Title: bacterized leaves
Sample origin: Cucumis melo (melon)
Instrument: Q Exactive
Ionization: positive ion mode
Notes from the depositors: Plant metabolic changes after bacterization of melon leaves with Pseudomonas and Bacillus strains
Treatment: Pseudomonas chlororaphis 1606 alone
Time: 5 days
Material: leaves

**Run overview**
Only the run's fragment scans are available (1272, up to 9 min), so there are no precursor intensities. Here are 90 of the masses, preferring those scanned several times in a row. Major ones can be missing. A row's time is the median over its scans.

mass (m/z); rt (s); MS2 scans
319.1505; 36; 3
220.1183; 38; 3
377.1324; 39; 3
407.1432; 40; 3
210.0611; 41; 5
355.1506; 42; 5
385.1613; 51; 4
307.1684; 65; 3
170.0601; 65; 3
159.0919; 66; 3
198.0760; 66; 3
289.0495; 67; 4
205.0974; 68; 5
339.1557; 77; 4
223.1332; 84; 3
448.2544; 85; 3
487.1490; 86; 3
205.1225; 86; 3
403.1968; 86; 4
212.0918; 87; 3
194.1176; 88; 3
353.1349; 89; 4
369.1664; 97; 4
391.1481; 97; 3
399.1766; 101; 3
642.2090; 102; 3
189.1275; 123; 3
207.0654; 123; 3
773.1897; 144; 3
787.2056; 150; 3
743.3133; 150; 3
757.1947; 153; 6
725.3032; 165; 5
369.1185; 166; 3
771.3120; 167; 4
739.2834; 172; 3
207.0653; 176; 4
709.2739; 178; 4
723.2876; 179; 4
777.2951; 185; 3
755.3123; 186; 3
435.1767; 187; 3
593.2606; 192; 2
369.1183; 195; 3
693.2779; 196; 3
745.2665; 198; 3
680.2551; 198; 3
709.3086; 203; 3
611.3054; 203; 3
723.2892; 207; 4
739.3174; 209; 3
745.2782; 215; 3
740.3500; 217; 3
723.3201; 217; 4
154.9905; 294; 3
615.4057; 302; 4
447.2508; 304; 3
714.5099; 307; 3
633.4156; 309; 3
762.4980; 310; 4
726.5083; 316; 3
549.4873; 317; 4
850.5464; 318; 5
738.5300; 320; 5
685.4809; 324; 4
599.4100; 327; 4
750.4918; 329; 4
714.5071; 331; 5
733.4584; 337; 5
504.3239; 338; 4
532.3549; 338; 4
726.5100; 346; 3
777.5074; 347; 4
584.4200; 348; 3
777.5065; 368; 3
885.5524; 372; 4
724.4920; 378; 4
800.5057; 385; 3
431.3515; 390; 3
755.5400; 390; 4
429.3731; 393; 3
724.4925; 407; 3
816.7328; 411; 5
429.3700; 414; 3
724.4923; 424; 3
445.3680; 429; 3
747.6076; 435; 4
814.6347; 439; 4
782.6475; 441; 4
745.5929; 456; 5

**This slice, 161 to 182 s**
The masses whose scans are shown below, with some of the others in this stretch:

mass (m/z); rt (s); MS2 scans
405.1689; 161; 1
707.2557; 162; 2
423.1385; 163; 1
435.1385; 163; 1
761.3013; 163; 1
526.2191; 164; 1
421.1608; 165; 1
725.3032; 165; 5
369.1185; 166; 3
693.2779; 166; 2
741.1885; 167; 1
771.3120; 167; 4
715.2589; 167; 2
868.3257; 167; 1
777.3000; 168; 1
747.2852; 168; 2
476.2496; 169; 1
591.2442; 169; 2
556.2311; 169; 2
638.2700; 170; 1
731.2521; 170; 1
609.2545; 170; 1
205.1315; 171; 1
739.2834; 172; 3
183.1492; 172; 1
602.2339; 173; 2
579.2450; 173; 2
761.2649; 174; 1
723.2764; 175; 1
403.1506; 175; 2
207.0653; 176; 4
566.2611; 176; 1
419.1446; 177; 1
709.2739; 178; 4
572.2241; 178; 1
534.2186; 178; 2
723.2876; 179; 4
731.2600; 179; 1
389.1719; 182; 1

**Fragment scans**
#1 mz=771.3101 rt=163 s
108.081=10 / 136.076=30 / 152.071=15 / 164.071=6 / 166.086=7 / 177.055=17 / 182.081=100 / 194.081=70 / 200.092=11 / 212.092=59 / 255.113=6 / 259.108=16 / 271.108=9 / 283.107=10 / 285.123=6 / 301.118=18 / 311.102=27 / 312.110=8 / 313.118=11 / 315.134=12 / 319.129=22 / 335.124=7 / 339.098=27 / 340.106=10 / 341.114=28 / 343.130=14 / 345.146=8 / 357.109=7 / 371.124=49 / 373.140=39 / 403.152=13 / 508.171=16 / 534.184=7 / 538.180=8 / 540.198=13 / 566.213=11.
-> Small ions: 152.071 C8H10NO2+, 136.076 C8H10NO+, 108.081 C7H10N+.

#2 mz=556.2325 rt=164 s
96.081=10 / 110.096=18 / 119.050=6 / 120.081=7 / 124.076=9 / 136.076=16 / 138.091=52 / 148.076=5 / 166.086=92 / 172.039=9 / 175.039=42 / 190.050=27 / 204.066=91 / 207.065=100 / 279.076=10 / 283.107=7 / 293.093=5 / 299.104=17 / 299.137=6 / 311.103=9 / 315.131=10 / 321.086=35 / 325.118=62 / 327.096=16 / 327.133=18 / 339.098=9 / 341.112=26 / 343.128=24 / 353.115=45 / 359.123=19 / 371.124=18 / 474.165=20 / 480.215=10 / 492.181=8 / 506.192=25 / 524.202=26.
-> Tentative composition C28H34N3O9+.

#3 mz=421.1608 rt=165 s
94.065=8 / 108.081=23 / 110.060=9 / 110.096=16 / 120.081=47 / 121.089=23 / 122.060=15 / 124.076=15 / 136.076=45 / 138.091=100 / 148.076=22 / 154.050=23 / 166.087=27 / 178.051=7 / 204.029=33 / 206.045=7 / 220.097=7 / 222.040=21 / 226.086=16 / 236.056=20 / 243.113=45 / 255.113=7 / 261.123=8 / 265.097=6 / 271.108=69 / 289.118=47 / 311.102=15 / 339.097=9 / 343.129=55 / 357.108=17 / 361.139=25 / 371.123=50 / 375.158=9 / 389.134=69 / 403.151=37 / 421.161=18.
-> C20H25N2O8+; most likely C20H24N2O8 as [M+H]+. No structure assigned.

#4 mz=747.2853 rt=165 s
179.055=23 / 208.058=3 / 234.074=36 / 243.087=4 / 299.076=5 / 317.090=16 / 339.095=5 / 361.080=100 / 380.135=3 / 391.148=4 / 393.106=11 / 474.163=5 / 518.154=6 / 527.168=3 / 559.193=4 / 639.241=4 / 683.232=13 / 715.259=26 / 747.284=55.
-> Formula only (level 4): C31H47N4O15P, [M+H]+.

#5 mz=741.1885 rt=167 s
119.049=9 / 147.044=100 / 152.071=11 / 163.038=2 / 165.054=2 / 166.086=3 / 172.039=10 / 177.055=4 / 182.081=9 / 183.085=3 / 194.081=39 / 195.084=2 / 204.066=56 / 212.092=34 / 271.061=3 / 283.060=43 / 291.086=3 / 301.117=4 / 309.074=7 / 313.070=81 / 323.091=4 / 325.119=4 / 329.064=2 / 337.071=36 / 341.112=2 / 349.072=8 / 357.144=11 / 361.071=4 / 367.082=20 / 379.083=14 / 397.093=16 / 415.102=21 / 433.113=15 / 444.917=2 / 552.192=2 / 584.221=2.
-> Small ions: 152.071 C8H10NO2+. Tentative formulas, best first: C33H33N4O16+ 0.10.

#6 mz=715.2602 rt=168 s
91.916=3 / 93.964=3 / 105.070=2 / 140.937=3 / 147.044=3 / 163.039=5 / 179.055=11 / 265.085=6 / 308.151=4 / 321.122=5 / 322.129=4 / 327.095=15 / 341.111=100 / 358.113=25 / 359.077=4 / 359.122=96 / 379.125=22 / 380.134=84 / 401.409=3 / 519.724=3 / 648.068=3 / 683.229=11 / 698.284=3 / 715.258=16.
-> Tentative composition C35H40N4NaO11+.

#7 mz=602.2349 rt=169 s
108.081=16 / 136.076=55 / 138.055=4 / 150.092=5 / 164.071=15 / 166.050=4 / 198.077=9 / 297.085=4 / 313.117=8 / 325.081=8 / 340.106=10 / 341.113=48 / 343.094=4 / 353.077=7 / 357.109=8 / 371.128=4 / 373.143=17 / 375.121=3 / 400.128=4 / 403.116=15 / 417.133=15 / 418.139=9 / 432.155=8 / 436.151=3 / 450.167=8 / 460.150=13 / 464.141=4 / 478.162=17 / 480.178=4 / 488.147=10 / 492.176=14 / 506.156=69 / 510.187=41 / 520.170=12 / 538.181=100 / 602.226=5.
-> Small ions: 136.076 C8H10NO+, 108.081 C7H10N+. Tentative formulas, best first: C29H36N3O11+ 0.13.

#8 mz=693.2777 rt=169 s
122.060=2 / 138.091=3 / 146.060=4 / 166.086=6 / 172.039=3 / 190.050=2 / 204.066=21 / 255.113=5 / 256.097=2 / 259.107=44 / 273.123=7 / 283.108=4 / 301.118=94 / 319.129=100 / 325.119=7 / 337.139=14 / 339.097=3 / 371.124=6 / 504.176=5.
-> C35H41N4O11+; most likely C35H40N4O11 as [M+H]+. No structure assigned.

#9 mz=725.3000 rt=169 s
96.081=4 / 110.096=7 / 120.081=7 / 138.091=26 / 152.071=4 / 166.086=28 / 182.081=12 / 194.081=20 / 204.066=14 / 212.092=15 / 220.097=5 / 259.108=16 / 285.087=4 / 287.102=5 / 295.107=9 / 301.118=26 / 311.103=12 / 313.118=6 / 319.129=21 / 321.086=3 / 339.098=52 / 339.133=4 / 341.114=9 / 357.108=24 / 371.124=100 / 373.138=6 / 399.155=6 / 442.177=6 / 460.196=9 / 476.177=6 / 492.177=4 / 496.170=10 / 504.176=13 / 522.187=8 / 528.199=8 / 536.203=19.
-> Small ions: 138.091 C8H12NO+, 120.081 C8H10N+, 110.096 C7H12N+.

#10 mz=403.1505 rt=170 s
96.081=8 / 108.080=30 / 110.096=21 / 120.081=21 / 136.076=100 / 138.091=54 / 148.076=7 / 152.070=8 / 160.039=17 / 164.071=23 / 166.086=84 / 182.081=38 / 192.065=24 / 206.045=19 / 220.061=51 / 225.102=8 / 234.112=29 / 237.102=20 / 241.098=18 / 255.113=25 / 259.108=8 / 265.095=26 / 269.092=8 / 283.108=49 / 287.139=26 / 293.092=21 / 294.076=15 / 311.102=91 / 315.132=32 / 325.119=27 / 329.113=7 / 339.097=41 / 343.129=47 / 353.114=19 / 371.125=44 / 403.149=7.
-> Losses from the precursor: CH4O to 371.125, C2H4O2 to 343.129, C6H10O5 to 241.098. C20H23N2O7+; most likely C20H22N2O7 as [M+H]+. No structure assigned.

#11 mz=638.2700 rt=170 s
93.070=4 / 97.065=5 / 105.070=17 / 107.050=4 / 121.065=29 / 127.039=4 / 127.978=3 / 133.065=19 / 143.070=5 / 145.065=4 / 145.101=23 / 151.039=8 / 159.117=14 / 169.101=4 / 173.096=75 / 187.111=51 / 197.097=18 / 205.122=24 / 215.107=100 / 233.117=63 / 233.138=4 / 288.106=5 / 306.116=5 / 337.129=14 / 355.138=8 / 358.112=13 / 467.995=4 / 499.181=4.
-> Small ions: 159.117 C12H15+, 145.101 C11H13+, 143.070 C7H11O3+, 121.065 C8H9O+, 105.070 C8H9+.

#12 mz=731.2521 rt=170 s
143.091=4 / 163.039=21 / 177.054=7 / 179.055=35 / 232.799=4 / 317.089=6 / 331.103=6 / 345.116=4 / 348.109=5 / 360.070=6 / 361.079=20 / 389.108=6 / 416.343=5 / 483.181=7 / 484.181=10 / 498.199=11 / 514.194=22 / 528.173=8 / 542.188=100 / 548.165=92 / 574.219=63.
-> Tentative formulas, best first: C32H47N2O13S2+ 0.13.

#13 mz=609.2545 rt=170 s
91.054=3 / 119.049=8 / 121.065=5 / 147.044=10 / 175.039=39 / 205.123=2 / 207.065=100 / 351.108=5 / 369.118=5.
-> C30H41O13+; most likely C30H40O13 as [M+H]+. No structure assigned.

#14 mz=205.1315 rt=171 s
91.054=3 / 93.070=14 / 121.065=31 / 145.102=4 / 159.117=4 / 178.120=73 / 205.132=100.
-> Losses from the precursor: HCN to 178.120. Tentative composition C10H18N2NaO+.

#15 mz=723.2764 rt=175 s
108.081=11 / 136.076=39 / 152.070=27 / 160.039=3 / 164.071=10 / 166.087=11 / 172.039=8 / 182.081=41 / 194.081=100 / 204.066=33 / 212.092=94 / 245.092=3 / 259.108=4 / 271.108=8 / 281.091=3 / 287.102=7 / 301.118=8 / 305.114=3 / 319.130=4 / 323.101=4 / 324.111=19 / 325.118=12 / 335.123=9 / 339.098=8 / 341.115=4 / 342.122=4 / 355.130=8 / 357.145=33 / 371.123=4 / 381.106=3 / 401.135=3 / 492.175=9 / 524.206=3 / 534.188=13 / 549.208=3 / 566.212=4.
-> Small ions: 166.087 C9H12NO2+, 152.070 C8H10NO2+, 136.076 C8H10NO+, 108.081 C7H10N+. Tentative formulas, best first: C37H43N2O13+ 0.15.

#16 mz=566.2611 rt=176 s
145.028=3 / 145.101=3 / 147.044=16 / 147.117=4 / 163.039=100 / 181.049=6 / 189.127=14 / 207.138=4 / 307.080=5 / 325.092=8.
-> [M+NH4]+ of C28H36O11; a weak lead is CC(=O)C=CC1=C(C)C(O)C(OC2OC(COC(=O)C=Cc3ccc(O)c(O)c3)C(O)C(O)C2O)CC1(C)C or something close to it.
Possible structures for C28H36O11 [M+NH4]+ (probability):
0.27 CC(=O)C=CC1=C(C)C(O)C(OC2OC(COC(=O)C=Cc3ccc(O)c(O)c3)C(O)C(O)C2O)CC1(C)C
0.25 CC1=CC(=O)CC(C)(C)C1(O)C=CC(C)OC1OC(COC(=O)C=Cc2ccc(O)c(O)c2)C(O)C(O)C1O
0.48 something else

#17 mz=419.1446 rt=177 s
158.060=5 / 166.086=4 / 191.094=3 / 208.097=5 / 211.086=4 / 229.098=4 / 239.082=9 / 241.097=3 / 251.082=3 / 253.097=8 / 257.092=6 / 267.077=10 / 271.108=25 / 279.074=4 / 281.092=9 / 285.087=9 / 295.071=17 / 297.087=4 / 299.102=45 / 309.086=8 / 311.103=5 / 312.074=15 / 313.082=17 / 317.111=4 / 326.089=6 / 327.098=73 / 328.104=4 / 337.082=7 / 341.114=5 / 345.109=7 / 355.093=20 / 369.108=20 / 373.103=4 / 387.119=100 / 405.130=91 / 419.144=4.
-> Losses from the precursor: CH4O to 387.119. Tentative composition C20H23N2O8+.

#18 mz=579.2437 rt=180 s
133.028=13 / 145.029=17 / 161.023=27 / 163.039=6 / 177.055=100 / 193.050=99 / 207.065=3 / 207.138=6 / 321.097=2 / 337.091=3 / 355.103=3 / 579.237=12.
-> The ion is C29H39O12+.

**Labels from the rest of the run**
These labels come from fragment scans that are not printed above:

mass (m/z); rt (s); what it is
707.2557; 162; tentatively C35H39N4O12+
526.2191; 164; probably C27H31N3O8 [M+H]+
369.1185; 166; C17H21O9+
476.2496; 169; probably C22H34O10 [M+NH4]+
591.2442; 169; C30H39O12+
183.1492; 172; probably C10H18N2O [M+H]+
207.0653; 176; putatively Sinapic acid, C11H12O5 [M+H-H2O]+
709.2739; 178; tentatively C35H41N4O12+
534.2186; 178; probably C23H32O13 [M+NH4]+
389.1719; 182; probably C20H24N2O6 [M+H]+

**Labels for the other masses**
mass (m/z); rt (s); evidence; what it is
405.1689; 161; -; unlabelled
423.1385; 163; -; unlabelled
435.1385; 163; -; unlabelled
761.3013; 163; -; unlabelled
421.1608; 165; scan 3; probably C20H24N2O8 [M+H]+
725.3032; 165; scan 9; unlabelled
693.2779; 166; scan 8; probably C35H40N4O11 [M+H]+
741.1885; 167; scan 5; unlabelled
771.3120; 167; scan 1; unlabelled
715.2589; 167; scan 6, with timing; probably [M+Na]+ of the molecule that gives 693.2779 (C35H40N4O11)
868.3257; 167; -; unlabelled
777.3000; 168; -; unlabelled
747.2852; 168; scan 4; probably C31H47N4O15P [M+H]+
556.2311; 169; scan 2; tentatively C28H34N3O9+
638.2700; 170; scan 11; unlabelled
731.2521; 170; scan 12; unlabelled
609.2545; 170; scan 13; probably C30H40O13 [M+H]+
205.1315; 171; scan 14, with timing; probably [M+Na]+ of the molecule that gives 183.1492 (C10H18N2O)
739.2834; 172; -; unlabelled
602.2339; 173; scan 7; unlabelled
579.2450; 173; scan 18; C29H39O12+
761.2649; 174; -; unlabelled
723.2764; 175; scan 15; unlabelled
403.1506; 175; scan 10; probably C20H22N2O7 [M+H]+
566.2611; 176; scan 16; tentatively CC(=O)C=CC1=C(C)C(O)C(OC2OC(COC(=O)C=Cc3ccc(O)c(O)c3)C(O)C(O)C2O)CC1(C)C or an isomer, C28H36O11 [M+NH4]+
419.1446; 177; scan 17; tentatively C20H23N2O8+
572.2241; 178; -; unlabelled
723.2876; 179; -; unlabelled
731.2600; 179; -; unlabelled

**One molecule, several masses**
- At 166 s, 2 masses probably come from one molecule, C35H40N4O11: 693.2779 [M+H]+ and 715.2589 [M+Na]+.
- At 172 s, 2 masses probably come from one molecule, C10H18N2O: 183.1492 [M+H]+ and 205.1315 [M+Na]+.